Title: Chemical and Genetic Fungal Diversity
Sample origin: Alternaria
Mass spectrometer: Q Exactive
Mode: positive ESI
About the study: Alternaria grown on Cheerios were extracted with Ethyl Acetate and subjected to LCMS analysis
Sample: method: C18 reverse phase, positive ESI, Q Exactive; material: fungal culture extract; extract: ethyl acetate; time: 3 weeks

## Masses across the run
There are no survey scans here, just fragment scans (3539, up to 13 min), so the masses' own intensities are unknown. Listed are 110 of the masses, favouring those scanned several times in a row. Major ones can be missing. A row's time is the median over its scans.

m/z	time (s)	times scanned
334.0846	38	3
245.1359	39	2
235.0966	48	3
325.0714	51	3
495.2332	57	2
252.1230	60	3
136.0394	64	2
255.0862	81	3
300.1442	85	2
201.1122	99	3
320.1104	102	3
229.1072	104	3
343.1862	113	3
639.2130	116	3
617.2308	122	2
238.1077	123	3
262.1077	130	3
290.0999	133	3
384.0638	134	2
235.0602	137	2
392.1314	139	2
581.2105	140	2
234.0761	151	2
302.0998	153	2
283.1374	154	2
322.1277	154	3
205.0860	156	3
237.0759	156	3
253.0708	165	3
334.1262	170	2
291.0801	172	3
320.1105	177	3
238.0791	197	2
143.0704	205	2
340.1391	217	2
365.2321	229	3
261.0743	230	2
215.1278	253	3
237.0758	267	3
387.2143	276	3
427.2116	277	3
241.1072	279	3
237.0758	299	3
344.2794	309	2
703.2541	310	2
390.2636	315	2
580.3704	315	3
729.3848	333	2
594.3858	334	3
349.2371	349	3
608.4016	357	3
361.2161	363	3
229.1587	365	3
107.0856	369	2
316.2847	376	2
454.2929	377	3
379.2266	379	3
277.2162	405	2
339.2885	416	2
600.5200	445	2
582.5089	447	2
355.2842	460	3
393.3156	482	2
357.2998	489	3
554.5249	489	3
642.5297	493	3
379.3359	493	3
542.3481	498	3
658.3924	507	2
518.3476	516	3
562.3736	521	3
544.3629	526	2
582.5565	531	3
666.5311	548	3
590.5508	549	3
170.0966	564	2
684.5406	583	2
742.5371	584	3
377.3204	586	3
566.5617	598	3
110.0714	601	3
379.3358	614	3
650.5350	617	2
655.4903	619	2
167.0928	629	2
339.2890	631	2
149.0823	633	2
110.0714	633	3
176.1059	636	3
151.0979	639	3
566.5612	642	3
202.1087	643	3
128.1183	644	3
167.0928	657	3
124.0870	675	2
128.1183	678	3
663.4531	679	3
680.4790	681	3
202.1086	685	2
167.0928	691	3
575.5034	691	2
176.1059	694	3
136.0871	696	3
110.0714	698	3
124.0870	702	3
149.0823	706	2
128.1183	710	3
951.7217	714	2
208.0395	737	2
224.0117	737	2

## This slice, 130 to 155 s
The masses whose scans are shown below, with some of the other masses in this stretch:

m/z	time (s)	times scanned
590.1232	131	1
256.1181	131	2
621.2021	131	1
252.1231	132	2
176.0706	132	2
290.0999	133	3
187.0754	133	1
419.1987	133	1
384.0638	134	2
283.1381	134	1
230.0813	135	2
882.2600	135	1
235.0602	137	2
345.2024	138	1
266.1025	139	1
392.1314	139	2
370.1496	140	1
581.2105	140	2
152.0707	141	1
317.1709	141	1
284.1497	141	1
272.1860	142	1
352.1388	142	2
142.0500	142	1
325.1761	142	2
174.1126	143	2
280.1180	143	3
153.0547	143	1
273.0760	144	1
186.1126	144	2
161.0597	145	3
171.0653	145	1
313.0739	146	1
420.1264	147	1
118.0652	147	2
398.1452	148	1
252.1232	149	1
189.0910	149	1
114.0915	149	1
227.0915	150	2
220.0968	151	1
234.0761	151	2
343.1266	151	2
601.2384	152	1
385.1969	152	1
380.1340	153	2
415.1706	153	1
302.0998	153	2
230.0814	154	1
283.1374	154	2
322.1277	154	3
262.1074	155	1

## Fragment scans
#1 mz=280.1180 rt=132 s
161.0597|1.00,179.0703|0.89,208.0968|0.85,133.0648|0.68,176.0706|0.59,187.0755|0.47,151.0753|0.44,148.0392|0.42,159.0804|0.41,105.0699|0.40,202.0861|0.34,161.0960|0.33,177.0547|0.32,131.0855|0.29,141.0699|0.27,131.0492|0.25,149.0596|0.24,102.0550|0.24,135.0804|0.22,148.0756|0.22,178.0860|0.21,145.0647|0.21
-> The ion is C14H18NO5+. Estimated probability 0.99.
Possible structures (probability):
  0.32 C=C1C(O)C2(C(=O)N1OC)C(=CCC)C=CC(=O)C2O as [M+H]+
  0.08 CCC=C1C=CC(=O)C(O)C12C(=O)N(OC)C1(C)OC21 as [M+H]+
  0.04 CC=CC1C=CC(=O)C(O)C12C(=O)N(OC)C(C)(O)C2O as [M+H-H2O]+
  0.56 something else
Fragment ions:
  102.0550 C4H8NO2+ (loss of C10H10O3)
  105.0699 C8H9+ (loss of C6H9NO5)
  131.0492 C9H7O+ (loss of C5H11NO4)
  131.0855 C10H11+ (loss of C4H7NO5)
  133.0648 C9H9O+ (loss of C5H9NO4)
  135.0804 C9H11O+ (loss of C5H7NO4)
  141.0699 C11H9+ (loss of C3H9NO5)
  145.0647 C10H9O+ (loss of C4H9NO4)
  148.0392 C8H6NO2+ (loss of C6H12O3)
  148.0756 C9H10NO+ (loss of C5H8O4)
  149.0596 C9H9O2+ (loss of C5H9NO3)
  151.0753 C9H11O2+ (loss of C5H7NO3)
  159.0804 C11H11O+ (loss of C3H7NO4)
  161.0597 C10H9O2+ (loss of C4H9NO3)
  161.0960 C11H13O+ (loss of C3H5NO4)
  176.0706 C10H10NO2+ (loss of C4H8O3)
  177.0547 C10H9O3+ (loss of C4H9NO2)
  178.0860 C10H12NO2+ (loss of C4H6O3)
  179.0703 C10H11O3+ (loss of C4H7NO2)
  187.0755 C12H11O2+ (loss of C2H7NO3)
  202.0861 C12H12NO2+ (loss of C2H6O3)
  208.0968 C11H14NO3+ (loss of C3H4O2)

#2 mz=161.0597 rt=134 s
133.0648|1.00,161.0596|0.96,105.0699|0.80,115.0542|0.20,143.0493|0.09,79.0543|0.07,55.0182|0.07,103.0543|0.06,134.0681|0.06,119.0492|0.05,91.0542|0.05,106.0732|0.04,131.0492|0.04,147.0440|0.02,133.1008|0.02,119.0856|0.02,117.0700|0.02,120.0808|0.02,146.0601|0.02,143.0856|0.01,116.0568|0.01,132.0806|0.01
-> The ion is C10H9O2+. Estimated probability 1.00.
Fragment ions:
  55.0182 C3H3O+ (loss of C7H6O)
  79.0543 C6H7+ (loss of C4H2O2)
  91.0542 C7H7+ (loss of C3H2O2)
  103.0543 C8H7+ (loss of C2H2O2)
  105.0699 C8H9+ (loss of C2O2)
  115.0542 C9H7+ (loss of CH2O2)
  119.0492 C8H7O+ (loss of C2H2O)
  133.0648 C9H9O+ (loss of CO)
  143.0493 C10H7O+ (loss of H2O)
  161.0596 precursor

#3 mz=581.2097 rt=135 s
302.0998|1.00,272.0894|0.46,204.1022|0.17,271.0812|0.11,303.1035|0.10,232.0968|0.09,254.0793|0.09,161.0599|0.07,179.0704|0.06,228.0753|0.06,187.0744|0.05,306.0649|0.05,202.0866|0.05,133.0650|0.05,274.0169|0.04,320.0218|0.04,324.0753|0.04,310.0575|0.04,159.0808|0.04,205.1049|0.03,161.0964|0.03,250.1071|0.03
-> The ion is C28H34N2NaO10+. This ion alone may not settle the call. Estimated probability 0.95.
Fragment ions:
  133.0650 C9H9O+
  161.0599 C10H9O2+
  179.0704 C10H11O3+
  202.0866 C12H12NO2+
  204.1022 C12H14NO2+
  232.0968 C13H14NO3+
  254.0793 C13H13NNaO3+
  271.0812 C12H15O7+
  272.0894 C13H15NNaO4+
  274.0169 C7H9NNaO9+
  302.0998 C14H17NNaO5+

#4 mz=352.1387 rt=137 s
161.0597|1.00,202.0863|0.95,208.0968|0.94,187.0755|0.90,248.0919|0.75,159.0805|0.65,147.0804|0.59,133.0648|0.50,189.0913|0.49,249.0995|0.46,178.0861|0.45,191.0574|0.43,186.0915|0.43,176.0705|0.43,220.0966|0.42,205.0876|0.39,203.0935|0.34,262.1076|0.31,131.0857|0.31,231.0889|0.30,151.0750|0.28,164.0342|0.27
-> C17H22NO7+; most likely C17H21NO7 as [M+H]+. No structure assigned. Estimated probability 0.88.
Fragment ions:
  131.0857 C10H11+
  133.0648 C9H9O+
  147.0804 C10H11O+
  151.0750 C9H11O2+
  159.0805 C11H11O+ (loss of C6H11NO6)
  161.0597 C10H9O2+ (loss of C7H13NO5)
  164.0342 C8H6NO3+ (loss of C9H16O4)
  176.0705 C10H10NO2+ (loss of C7H12O5)
  178.0861 C10H12NO2+ (loss of C7H10O5)
  186.0915 C12H12NO+ (loss of C5H10O6)
  187.0755 C12H11O2+ (loss of C5H11NO5)
  189.0913 C12H13O2+ (loss of C5H9NO5)
  191.0574 C10H9NO3+•
  202.0863 C12H12NO2+ (loss of C5H10O5)
  203.0935 C12H13NO2+•
  208.0968 C11H14NO3+ (loss of C6H8O4)
  220.0966 C12H14NO3+ (loss of C5H8O4)
  231.0889 C13H13NO3+•
  248.0919 C13H14NO4+ (loss of C4H8O3)
  249.0995 C13H15NO4+•
  262.1076 C14H16NO4+ (loss of C3H6O3)

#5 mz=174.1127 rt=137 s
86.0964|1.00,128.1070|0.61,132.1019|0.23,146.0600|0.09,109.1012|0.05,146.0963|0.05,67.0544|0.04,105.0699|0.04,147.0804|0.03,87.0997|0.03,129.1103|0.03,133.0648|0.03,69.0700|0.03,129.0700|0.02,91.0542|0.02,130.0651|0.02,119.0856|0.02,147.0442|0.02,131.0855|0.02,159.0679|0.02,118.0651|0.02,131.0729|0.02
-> Putatively N-acetyl-l-leucine (C8H15NO3, [M+H]+): CC(=O)NC(CC(C)C)C(=O)O The spectrum does not separate it from N-Acetyl-D-allo-isoleucine (CCC(C)C(N=C(C)O)C(=O)O).
Fragment ions:
  86.0964 C5H12N+ (loss of C3H4O3)
  128.1070 C7H14NO+ (loss of CH2O2)
  132.1019 C6H14NO2+ (loss of C2H2O)

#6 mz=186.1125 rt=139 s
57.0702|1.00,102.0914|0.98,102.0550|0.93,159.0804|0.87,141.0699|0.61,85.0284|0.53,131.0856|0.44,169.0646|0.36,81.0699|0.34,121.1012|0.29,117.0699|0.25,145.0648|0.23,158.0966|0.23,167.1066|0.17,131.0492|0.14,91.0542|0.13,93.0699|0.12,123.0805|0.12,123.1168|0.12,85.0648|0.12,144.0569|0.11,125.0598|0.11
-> C9H16NO3+; most likely C9H15NO3 as [M+H]+. No structure assigned. Estimated probability 0.85.
Fragment ions:
  57.0702 C4H9+ (loss of C5H7NO3)
  81.0699 C6H9+ (loss of C3H7NO3)
  85.0284 C4H5O2+ (loss of C5H11NO)
  85.0648 C5H9O+ (loss of C4H7NO2)
  91.0542 C7H7+
  93.0699 C7H9+ (loss of C2H7NO3)
  102.0550 C4H8NO2+ (loss of C5H8O)
  102.0914 C5H12NO+ (loss of C4H4O2)
  123.0805 C8H11O+ (loss of CH5NO2)
  125.0598 C7H9O2+ (loss of C2H7NO)

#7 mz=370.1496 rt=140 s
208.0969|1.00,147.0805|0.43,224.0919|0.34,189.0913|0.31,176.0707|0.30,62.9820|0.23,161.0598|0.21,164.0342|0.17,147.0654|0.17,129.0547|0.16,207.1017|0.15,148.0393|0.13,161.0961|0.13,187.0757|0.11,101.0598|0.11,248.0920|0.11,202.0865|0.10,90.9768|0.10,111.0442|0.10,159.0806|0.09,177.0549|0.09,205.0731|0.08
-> Ion formula probably C17H24NO8+. Estimated probability 0.78.
Fragment ions:
  101.0598 C5H9O2+
  111.0442 C6H7O2+
  129.0547 C6H9O3+
  147.0654 C6H11O4+
  147.0805 C10H11O+
  148.0393 C8H6NO2+
  159.0806 C11H11O+
  161.0598 C10H9O2+
  161.0961 C11H13O+
  164.0342 C8H6NO3+
  176.0707 C10H10NO2+ (loss of C7H14O6)
  177.0549 C10H9O3+ (loss of C7H15NO5)
  187.0757 C12H11O2+ (loss of C5H13NO6)
  189.0913 C12H13O2+ (loss of C5H11NO6)
  202.0865 C12H12NO2+ (loss of C5H12O6)
  207.1017 C12H15O3+ (loss of C5H9NO5)
  208.0969 C11H14NO3+ (loss of C6H10O5)
  224.0919 C11H14NO4+ (loss of C6H10O4)
  248.0920 C13H14NO4+ (loss of C4H10O4)

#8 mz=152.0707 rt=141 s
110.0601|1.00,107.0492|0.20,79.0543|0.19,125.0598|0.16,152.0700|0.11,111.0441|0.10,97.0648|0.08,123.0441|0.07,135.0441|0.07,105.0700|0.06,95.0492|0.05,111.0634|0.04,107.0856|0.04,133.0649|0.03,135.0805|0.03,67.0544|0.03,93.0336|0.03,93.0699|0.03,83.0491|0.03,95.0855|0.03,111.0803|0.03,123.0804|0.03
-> The ion is C8H10NO2+. Estimated probability 1.00.
Fragment ions:
  79.0543 C6H7+ (loss of C2H3NO2)
  95.0492 C6H7O+ (loss of C2H3NO)
  97.0648 C6H9O+ (loss of C2HNO)
  107.0492 C7H7O+ (loss of CH3NO)
  110.0601 C6H8NO+ (loss of C2H2O)
  111.0441 C6H7O2+ (loss of C2H3N)
  123.0441 C7H7O2+ (loss of CH3N)
  125.0598 C7H9O2+ (loss of HCN)
  135.0441 C8H7O2+ (loss of NH3)
  152.0700 precursor

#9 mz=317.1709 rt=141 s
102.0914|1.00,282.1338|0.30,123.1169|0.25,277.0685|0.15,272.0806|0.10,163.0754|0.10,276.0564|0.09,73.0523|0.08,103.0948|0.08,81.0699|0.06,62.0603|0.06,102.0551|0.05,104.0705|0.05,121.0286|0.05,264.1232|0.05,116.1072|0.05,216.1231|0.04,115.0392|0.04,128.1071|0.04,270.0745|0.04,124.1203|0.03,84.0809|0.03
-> Ion formula probably C14H25N2O6+. Estimated probability 0.50.
Fragment ions:
  62.0603 C2H8NO+
  81.0699 C6H9+
  102.0551 C4H8NO2+
  102.0914 C5H12NO+
  104.0705 C4H10NO2+
  115.0392 C5H7O3+
  116.1072 C6H14NO+
  121.0286 C7H5O2+
  123.1169 C9H15+ (loss of C5H10N2O6)
  163.0754 C10H11O2+
  216.1231 C10H18NO4+ (loss of C4H7NO2)
  264.1232 C14H18NO4+ (loss of 2 H2O + NH3)
  282.1338 C14H20NO5+ (loss of H2O + NH3)

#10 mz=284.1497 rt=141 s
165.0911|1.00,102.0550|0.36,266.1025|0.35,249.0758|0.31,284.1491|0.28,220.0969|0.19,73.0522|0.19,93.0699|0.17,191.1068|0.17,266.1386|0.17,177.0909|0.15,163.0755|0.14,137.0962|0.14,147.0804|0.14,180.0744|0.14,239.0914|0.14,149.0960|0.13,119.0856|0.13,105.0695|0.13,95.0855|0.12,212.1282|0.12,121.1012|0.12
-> The ion is C14H22NO5+. Estimated probability 0.94.
Fragment ions:
  93.0699 C7H9+ (loss of C7H13NO5)
  95.0855 C7H11+ (loss of C7H11NO5)
  102.0550 C4H8NO2+ (loss of C10H14O3)
  105.0695 C8H9+ (loss of C6H13NO5)
  119.0856 C9H11+ (loss of C5H11NO5)
  137.0962 C9H13O+ (loss of C5H9NO4)
  147.0804 C10H11O+ (loss of C4H11NO4)
  149.0960 C10H13O+ (loss of C4H9NO4)
  163.0755 C10H11O2+ (loss of C4H11NO3)
  165.0911 C10H13O2+ (loss of C4H9NO3)
  177.0909 C11H13O2+ (loss of C3H9NO3)
  191.1068 C12H15O2+ (loss of C2H7NO3)
  212.1282 C11H18NO3+ (loss of C3H4O2)
  220.0969 C12H14NO3+
  239.0914 C12H15O5+ (loss of C2H7N)
  266.1386 C14H20NO4+ (loss of H2O)
  284.1491 precursor

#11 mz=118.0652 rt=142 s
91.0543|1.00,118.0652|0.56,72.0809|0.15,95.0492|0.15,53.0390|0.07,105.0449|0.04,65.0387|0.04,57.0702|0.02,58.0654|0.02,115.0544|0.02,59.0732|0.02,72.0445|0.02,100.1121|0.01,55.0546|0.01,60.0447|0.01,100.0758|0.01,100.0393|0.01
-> The ion is C8H8N+. Estimated probability 1.00.
Fragment ions:
  53.0390 C4H5+ (loss of C4H3N)
  91.0543 C7H7+ (loss of HCN)
  118.0652 precursor

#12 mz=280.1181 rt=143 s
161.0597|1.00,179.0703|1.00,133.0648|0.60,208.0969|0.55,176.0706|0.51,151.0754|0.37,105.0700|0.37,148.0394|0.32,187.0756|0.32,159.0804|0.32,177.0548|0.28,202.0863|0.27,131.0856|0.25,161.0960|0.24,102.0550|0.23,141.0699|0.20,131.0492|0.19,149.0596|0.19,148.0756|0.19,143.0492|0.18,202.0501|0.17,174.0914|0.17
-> The ion is C14H18NO5+. Estimated probability 0.99.
Possible structures (probability):
  0.32 C=C1C(O)C2(C(=O)N1OC)C(=CCC)C=CC(=O)C2O as [M+H]+
  0.08 CCC=C1C=CC(=O)C(O)C12C(=O)N(OC)C1(C)OC21 as [M+H]+
  0.04 CC=CC1C=CC(=O)C(O)C12C(=O)N(OC)C(C)(O)C2O as [M+H-H2O]+
  0.56 something else
Fragment ions:
  102.0550 C4H8NO2+ (loss of C10H10O3)
  105.0700 C8H9+ (loss of C6H9NO5)
  131.0492 C9H7O+ (loss of C5H11NO4)
  131.0856 C10H11+ (loss of C4H7NO5)
  133.0648 C9H9O+ (loss of C5H9NO4)
  141.0699 C11H9+ (loss of C3H9NO5)
  143.0492 C10H7O+ (loss of C4H11NO4)
  148.0394 C8H6NO2+ (loss of C6H12O3)
  148.0756 C9H10NO+ (loss of C5H8O4)
  149.0596 C9H9O2+ (loss of C5H9NO3)
  151.0754 C9H11O2+ (loss of C5H7NO3)
  159.0804 C11H11O+ (loss of C3H7NO4)
  161.0597 C10H9O2+ (loss of C4H9NO3)
  161.0960 C11H13O+ (loss of C3H5NO4)
  174.0914 C11H12NO+ (loss of C3H6O4)
  176.0706 C10H10NO2+ (loss of C4H8O3)
  177.0548 C10H9O3+ (loss of C4H9NO2)
  179.0703 C10H11O3+ (loss of C4H7NO2)
  187.0756 C12H11O2+ (loss of C2H7NO3)
  202.0501 C11H8NO3+
  202.0863 C12H12NO2+ (loss of C2H6O3)
  208.0969 C11H14NO3+ (loss of C3H4O2)

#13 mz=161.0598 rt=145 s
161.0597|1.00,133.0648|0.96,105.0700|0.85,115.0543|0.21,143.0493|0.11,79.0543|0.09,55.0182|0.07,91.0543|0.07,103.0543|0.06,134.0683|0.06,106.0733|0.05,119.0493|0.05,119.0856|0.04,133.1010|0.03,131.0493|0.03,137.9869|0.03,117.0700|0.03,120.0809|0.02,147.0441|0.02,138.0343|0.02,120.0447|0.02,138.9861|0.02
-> The ion is C10H9O2+. Estimated probability 1.00.
Fragment ions:
  55.0182 C3H3O+ (loss of C7H6O)
  79.0543 C6H7+ (loss of C4H2O2)
  91.0543 C7H7+ (loss of C3H2O2)
  103.0543 C8H7+ (loss of C2H2O2)
  105.0700 C8H9+ (loss of C2O2)
  115.0543 C9H7+ (loss of CH2O2)
  119.0493 C8H7O+ (loss of C2H2O)
  133.0648 C9H9O+ (loss of CO)
  143.0493 C10H7O+ (loss of H2O)
  161.0597 precursor

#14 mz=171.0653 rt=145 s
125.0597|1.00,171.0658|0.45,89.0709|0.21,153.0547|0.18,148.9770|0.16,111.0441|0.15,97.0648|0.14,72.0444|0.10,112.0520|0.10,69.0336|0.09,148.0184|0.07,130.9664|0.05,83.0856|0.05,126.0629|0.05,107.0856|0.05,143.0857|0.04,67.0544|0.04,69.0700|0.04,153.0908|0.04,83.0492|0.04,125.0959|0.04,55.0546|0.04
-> C8H11O4+; most likely C8H10O4 as [M+H]+. No structure assigned. Estimated probability 0.99.
Possible structures for C8H10O4 [M+H]+ (probability):
  0.15 Penicillic acid, C=C(C)C(=O)C(=CC(=O)O)OC
  0.06 5-hydroxy-4-methoxy-5-prop-1-en-2-ylfuran-2-one, C=C(C)C1(O)OC(=O)C=C1OC
  0.79 something else
Fragment ions:
  67.0544 C5H7+ (loss of C3H4O4)
  69.0336 C4H5O+ (loss of C4H6O3)
  69.0700 C5H9+ (loss of C3H2O4)
  83.0492 C5H7O+ (loss of C3H4O3)
  83.0856 C6H11+ (loss of C2O4)
  97.0648 C6H9O+ (loss of C2H2O3)
  111.0441 C6H7O2+ (loss of C2H4O2)
  125.0597 C7H9O2+ (loss of CH2O2)
  153.0547 C8H9O3+ (loss of H2O)
  171.0658 precursor

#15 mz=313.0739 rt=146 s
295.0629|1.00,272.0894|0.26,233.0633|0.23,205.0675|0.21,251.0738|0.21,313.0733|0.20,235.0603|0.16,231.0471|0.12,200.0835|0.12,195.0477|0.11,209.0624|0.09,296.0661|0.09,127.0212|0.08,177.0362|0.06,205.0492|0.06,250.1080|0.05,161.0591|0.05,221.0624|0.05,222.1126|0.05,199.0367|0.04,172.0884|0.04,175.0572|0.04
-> C14H17O6S+; most likely C14H16O6S as [M+H]+. No structure assigned. Estimated probability 0.96.
Fragment ions:
  127.0212 C6H7OS+ (loss of C8H10O5)
  161.0591 C10H9O2+ (loss of C4H8O4S)
  175.0572 C11H11S+ (loss of C3H6O6)
  177.0362 C10H9OS+ (loss of C4H8O5)
  195.0477 C10H11O2S+ (loss of C4H6O4)
  200.0835 C13H12O2+•
  205.0492 C11H9O4+ (loss of C3H8O2S)
  205.0675 C12H13OS+ (loss of C2H4O5)
  209.0624 C11H13O2S+ (loss of C3H4O4)
  221.0624 C12H13O2S+ (loss of C2H4O4)
  231.0471 C13H11O2S+
  233.0633 C13H13O2S+ (loss of CH4O4)
  235.0603 C12H11O5+ (loss of C2H6OS)
  251.0738 C13H15O3S+ (loss of CH2O3)
  295.0629 C14H15O5S+ (loss of H2O)
  313.0733 precursor

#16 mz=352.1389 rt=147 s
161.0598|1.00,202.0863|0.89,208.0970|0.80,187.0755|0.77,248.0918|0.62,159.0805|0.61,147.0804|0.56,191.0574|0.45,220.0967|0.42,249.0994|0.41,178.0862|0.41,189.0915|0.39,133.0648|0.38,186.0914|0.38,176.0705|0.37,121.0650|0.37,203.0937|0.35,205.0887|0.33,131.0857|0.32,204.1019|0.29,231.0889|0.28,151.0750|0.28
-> The ion is C17H22NO7+. Estimated probability 0.99.
Fragment ions:
  121.0650 C8H9O+
  131.0857 C10H11+
  133.0648 C9H9O+
  147.0804 C10H11O+
  151.0750 C9H11O2+
  159.0805 C11H11O+ (loss of C6H11NO6)
  161.0598 C10H9O2+ (loss of C7H13NO5)
  176.0705 C10H10NO2+ (loss of C7H12O5)
  178.0862 C10H12NO2+ (loss of C7H10O5)
  186.0914 C12H12NO+ (loss of C5H10O6)
  187.0755 C12H11O2+ (loss of C5H11NO5)
  189.0915 C12H13O2+ (loss of C5H9NO5)
  191.0574 C10H9NO3+•
  202.0863 C12H12NO2+ (loss of C5H10O5)
  203.0937 C12H13NO2+•
  204.1019 C12H14NO2+ (loss of C5H8O5)
  205.0887 C15H11N+•
  208.0970 C11H14NO3+ (loss of C6H8O4)
  220.0967 C12H14NO3+ (loss of C5H8O4)
  231.0889 C13H13NO3+•
  248.0918 C13H14NO4+ (loss of C4H8O3)
  249.0994 C13H15NO4+•

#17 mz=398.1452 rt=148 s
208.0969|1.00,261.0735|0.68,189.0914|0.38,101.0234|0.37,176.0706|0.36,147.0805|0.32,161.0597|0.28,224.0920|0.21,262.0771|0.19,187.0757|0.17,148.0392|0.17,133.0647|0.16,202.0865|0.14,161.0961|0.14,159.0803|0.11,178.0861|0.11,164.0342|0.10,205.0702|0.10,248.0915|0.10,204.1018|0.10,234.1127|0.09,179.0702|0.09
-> C18H24NO9+; most likely C18H23NO9 as [M+H]+. No structure assigned. Estimated probability 0.96.
Fragment ions:
  101.0234 C4H5O3+
  133.0647 C9H9O+
  147.0805 C10H11O+
  148.0392 C8H6NO2+
  159.0803 C11H11O+
  161.0597 C10H9O2+
  161.0961 C11H13O+
  164.0342 C8H6NO3+
  176.0706 C10H10NO2+
  178.0861 C10H12NO2+
  179.0702 C10H11O3+
  187.0757 C12H11O2+
  189.0914 C12H13O2+
  202.0865 C12H12NO2+ (loss of C6H12O7)
  204.1018 C12H14NO2+ (loss of C6H10O7)
  205.0702 C8H13O6+ (loss of C10H11NO3)
  208.0969 C11H14NO3+ (loss of C7H10O6)
  224.0920 C11H14NO4+ (loss of C7H10O5)
  234.1127 C13H16NO3+ (loss of C5H8O6)
  248.0915 C13H14NO4+ (loss of C5H10O5)

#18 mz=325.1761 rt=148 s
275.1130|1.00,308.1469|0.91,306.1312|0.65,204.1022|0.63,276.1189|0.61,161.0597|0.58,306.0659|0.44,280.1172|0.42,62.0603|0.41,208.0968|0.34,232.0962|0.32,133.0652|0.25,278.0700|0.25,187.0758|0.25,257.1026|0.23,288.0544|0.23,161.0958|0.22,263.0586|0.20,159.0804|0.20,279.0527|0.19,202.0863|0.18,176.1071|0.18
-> Reads as calcium adduct ion (CaC10H29N4O5+). Estimated probability 0.56.

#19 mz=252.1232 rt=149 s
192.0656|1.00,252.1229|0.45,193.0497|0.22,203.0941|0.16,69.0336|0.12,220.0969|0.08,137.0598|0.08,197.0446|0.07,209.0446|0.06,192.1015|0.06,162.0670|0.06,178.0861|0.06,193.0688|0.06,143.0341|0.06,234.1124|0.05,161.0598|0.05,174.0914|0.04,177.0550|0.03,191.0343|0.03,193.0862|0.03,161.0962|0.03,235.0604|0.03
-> The ion is C13H18NO4+. Estimated probability 0.99.
Fragment ions:
  69.0336 C4H5O+ (loss of C9H13NO3)
  137.0598 C8H9O2+ (loss of C5H9NO2)
  143.0341 C6H7O4+ (loss of C7H11N)
  161.0598 C10H9O2+ (loss of C3H9NO2)
  178.0861 C10H12NO2+ (loss of C3H6O2)
  192.0656 C10H10NO3+ (loss of C3H8O)
  192.1015 C11H14NO2+ (loss of C2H4O2)
  193.0497 C10H9O4+ (loss of C3H9N)
  203.0941 C12H13NO2+•
  220.0969 C12H14NO3+ (loss of CH4O)
  234.1124 C13H16NO3+ (loss of H2O)
  252.1229 precursor

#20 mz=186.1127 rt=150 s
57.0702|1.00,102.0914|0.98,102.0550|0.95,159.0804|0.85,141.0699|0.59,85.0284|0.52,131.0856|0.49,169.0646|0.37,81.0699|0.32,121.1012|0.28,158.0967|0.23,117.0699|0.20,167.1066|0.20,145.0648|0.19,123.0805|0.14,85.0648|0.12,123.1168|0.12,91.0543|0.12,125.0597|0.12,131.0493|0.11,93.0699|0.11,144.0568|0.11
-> C9H16NO3+; most likely C9H15NO3 as [M+H]+. No structure assigned. Estimated probability 0.76.
Possible structures for C9H15NO3 [M+H]+ (probability):
  0.07 CC(=O)CC(=O)NC(=O)CC(C)C (in silico)
  0.06 2-methyl-N-(3-oxobutanoyl)butanamide, CCC(C)C(=O)NC(=O)CC(C)=O
  0.04 N-(3-oxobutanoyl)pentanamide, CCCCC(=O)NC(=O)CC(C)=O
  0.83 something else
Fragment ions:
  57.0702 C4H9+ (loss of C5H7NO3)
  81.0699 C6H9+ (loss of C3H7NO3)
  85.0284 C4H5O2+ (loss of C5H11NO)
  85.0648 C5H9O+ (loss of C4H7NO2)
  91.0543 C7H7+
  93.0699 C7H9+ (loss of C2H7NO3)
  102.0550 C4H8NO2+ (loss of C5H8O)
  102.0914 C5H12NO+ (loss of C4H4O2)
  123.0805 C8H11O+ (loss of CH5NO2)
  125.0597 C7H9O2+ (loss of C2H7NO)

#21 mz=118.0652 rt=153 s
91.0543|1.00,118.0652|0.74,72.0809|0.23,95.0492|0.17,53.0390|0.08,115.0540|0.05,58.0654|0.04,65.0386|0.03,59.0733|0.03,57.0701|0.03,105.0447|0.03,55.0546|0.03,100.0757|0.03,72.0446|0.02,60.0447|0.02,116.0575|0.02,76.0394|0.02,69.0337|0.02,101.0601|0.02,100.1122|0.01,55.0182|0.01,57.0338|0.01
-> The ion is C8H8N+. Estimated probability 1.00.
Fragment ions:
  53.0390 C4H5+ (loss of C4H3N)
  91.0543 C7H7+ (loss of HCN)
  118.0652 precursor

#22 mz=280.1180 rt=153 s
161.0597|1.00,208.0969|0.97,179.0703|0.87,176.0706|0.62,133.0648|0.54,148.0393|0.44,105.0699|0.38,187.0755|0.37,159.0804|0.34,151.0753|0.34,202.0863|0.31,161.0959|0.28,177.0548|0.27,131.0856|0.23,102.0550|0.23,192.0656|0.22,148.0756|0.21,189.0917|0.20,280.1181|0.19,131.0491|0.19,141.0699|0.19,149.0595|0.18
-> The ion is C14H18NO5+. Estimated probability 0.99.
Possible structures (probability):
  0.32 C=C1C(O)C2(C(=O)N1OC)C(=CCC)C=CC(=O)C2O as [M+H]+
  0.08 CCC=C1C=CC(=O)C(O)C12C(=O)N(OC)C1(C)OC21 as [M+H]+
  0.04 CC=CC1C=CC(=O)C(O)C12C(=O)N(OC)C(C)(O)C2O as [M+H-H2O]+
  0.56 something else
Fragment ions:
  102.0550 C4H8NO2+ (loss of C10H10O3)
  105.0699 C8H9+ (loss of C6H9NO5)
  131.0491 C9H7O+ (loss of C5H11NO4)
  131.0856 C10H11+ (loss of C4H7NO5)
  133.0648 C9H9O+ (loss of C5H9NO4)
  141.0699 C11H9+ (loss of C3H9NO5)
  148.0393 C8H6NO2+ (loss of C6H12O3)
  148.0756 C9H10NO+ (loss of C5H8O4)
  149.0595 C9H9O2+ (loss of C5H9NO3)
  151.0753 C9H11O2+ (loss of C5H7NO3)
  159.0804 C11H11O+ (loss of C3H7NO4)
  161.0597 C10H9O2+ (loss of C4H9NO3)
  161.0959 C11H13O+ (loss of C3H5NO4)
  176.0706 C10H10NO2+ (loss of C4H8O3)
  177.0548 C10H9O3+ (loss of C4H9NO2)
  179.0703 C10H11O3+ (loss of C4H7NO2)
  187.0755 C12H11O2+ (loss of C2H7NO3)
  189.0917 C12H13O2+ (loss of C2H5NO3)
  192.0656 C10H10NO3+ (loss of C4H8O2)
  202.0863 C12H12NO2+ (loss of C2H6O3)
  208.0969 C11H14NO3+ (loss of C3H4O2)
  280.1181 precursor

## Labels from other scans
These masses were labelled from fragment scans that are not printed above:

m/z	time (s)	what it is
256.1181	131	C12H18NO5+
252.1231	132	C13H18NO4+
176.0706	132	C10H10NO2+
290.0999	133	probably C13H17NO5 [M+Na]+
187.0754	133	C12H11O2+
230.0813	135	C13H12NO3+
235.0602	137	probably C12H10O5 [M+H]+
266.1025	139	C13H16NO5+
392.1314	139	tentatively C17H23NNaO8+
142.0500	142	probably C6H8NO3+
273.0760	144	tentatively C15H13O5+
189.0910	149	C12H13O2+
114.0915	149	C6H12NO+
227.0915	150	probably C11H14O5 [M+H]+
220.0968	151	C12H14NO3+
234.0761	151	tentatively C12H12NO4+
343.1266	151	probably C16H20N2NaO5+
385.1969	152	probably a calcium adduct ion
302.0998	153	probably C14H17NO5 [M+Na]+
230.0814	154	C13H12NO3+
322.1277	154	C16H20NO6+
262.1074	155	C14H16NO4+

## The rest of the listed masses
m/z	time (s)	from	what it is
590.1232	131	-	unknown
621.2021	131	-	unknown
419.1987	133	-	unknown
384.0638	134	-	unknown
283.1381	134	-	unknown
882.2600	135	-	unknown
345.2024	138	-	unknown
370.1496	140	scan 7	tentatively C17H24NO8+
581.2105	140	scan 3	probably C28H34N2NaO10+
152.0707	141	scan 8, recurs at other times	C8H10NO2+ (perhaps background, or a peak's tail)
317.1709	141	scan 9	tentatively C14H25N2O6+
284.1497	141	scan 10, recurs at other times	C14H22NO5+ (perhaps background, or a peak's tail)
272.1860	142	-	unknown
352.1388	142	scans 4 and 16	probably C17H21NO7 [M+H]+
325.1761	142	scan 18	probably a calcium adduct ion
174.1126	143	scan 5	putatively N-acetyl-l-leucine or an isomer, C8H15NO3 [M+H]+
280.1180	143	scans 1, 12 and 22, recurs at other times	C14H18NO5+ (perhaps background, or a peak's tail)
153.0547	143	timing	probably [M+H-H2O]+ of the molecule that gives 171.0653 (C8H10O4)
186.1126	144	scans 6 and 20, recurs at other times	probably C9H15NO3 [M+H]+ (perhaps background, or a peak's tail)
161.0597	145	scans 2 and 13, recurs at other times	C10H9O2+ (perhaps background, or a peak's tail)
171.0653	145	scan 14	probably C8H10O4 [M+H]+
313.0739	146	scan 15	probably C14H16O6S [M+H]+
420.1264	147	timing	probably [M+Na]+ of the molecule that gives 398.1452 (C18H23NO9)
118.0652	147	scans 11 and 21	C8H8N+
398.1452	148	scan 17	probably C18H23NO9 [M+H]+
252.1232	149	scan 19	C13H18NO4+
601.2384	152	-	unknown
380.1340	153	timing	probably [M+H-H2O]+ of the molecule that gives 398.1452 (C18H23NO9)
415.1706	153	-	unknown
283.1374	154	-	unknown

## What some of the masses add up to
- At 145 s, 2 masses probably come from one molecule, C8H10O4: 171.0653 [M+H]+ and 153.0547 [M+H-H2O]+.
- At 148 s, 3 masses probably come from one molecule, C18H23NO9: 398.1452 [M+H]+, 420.1264 [M+Na]+ and 380.1340 [M+H-H2O]+.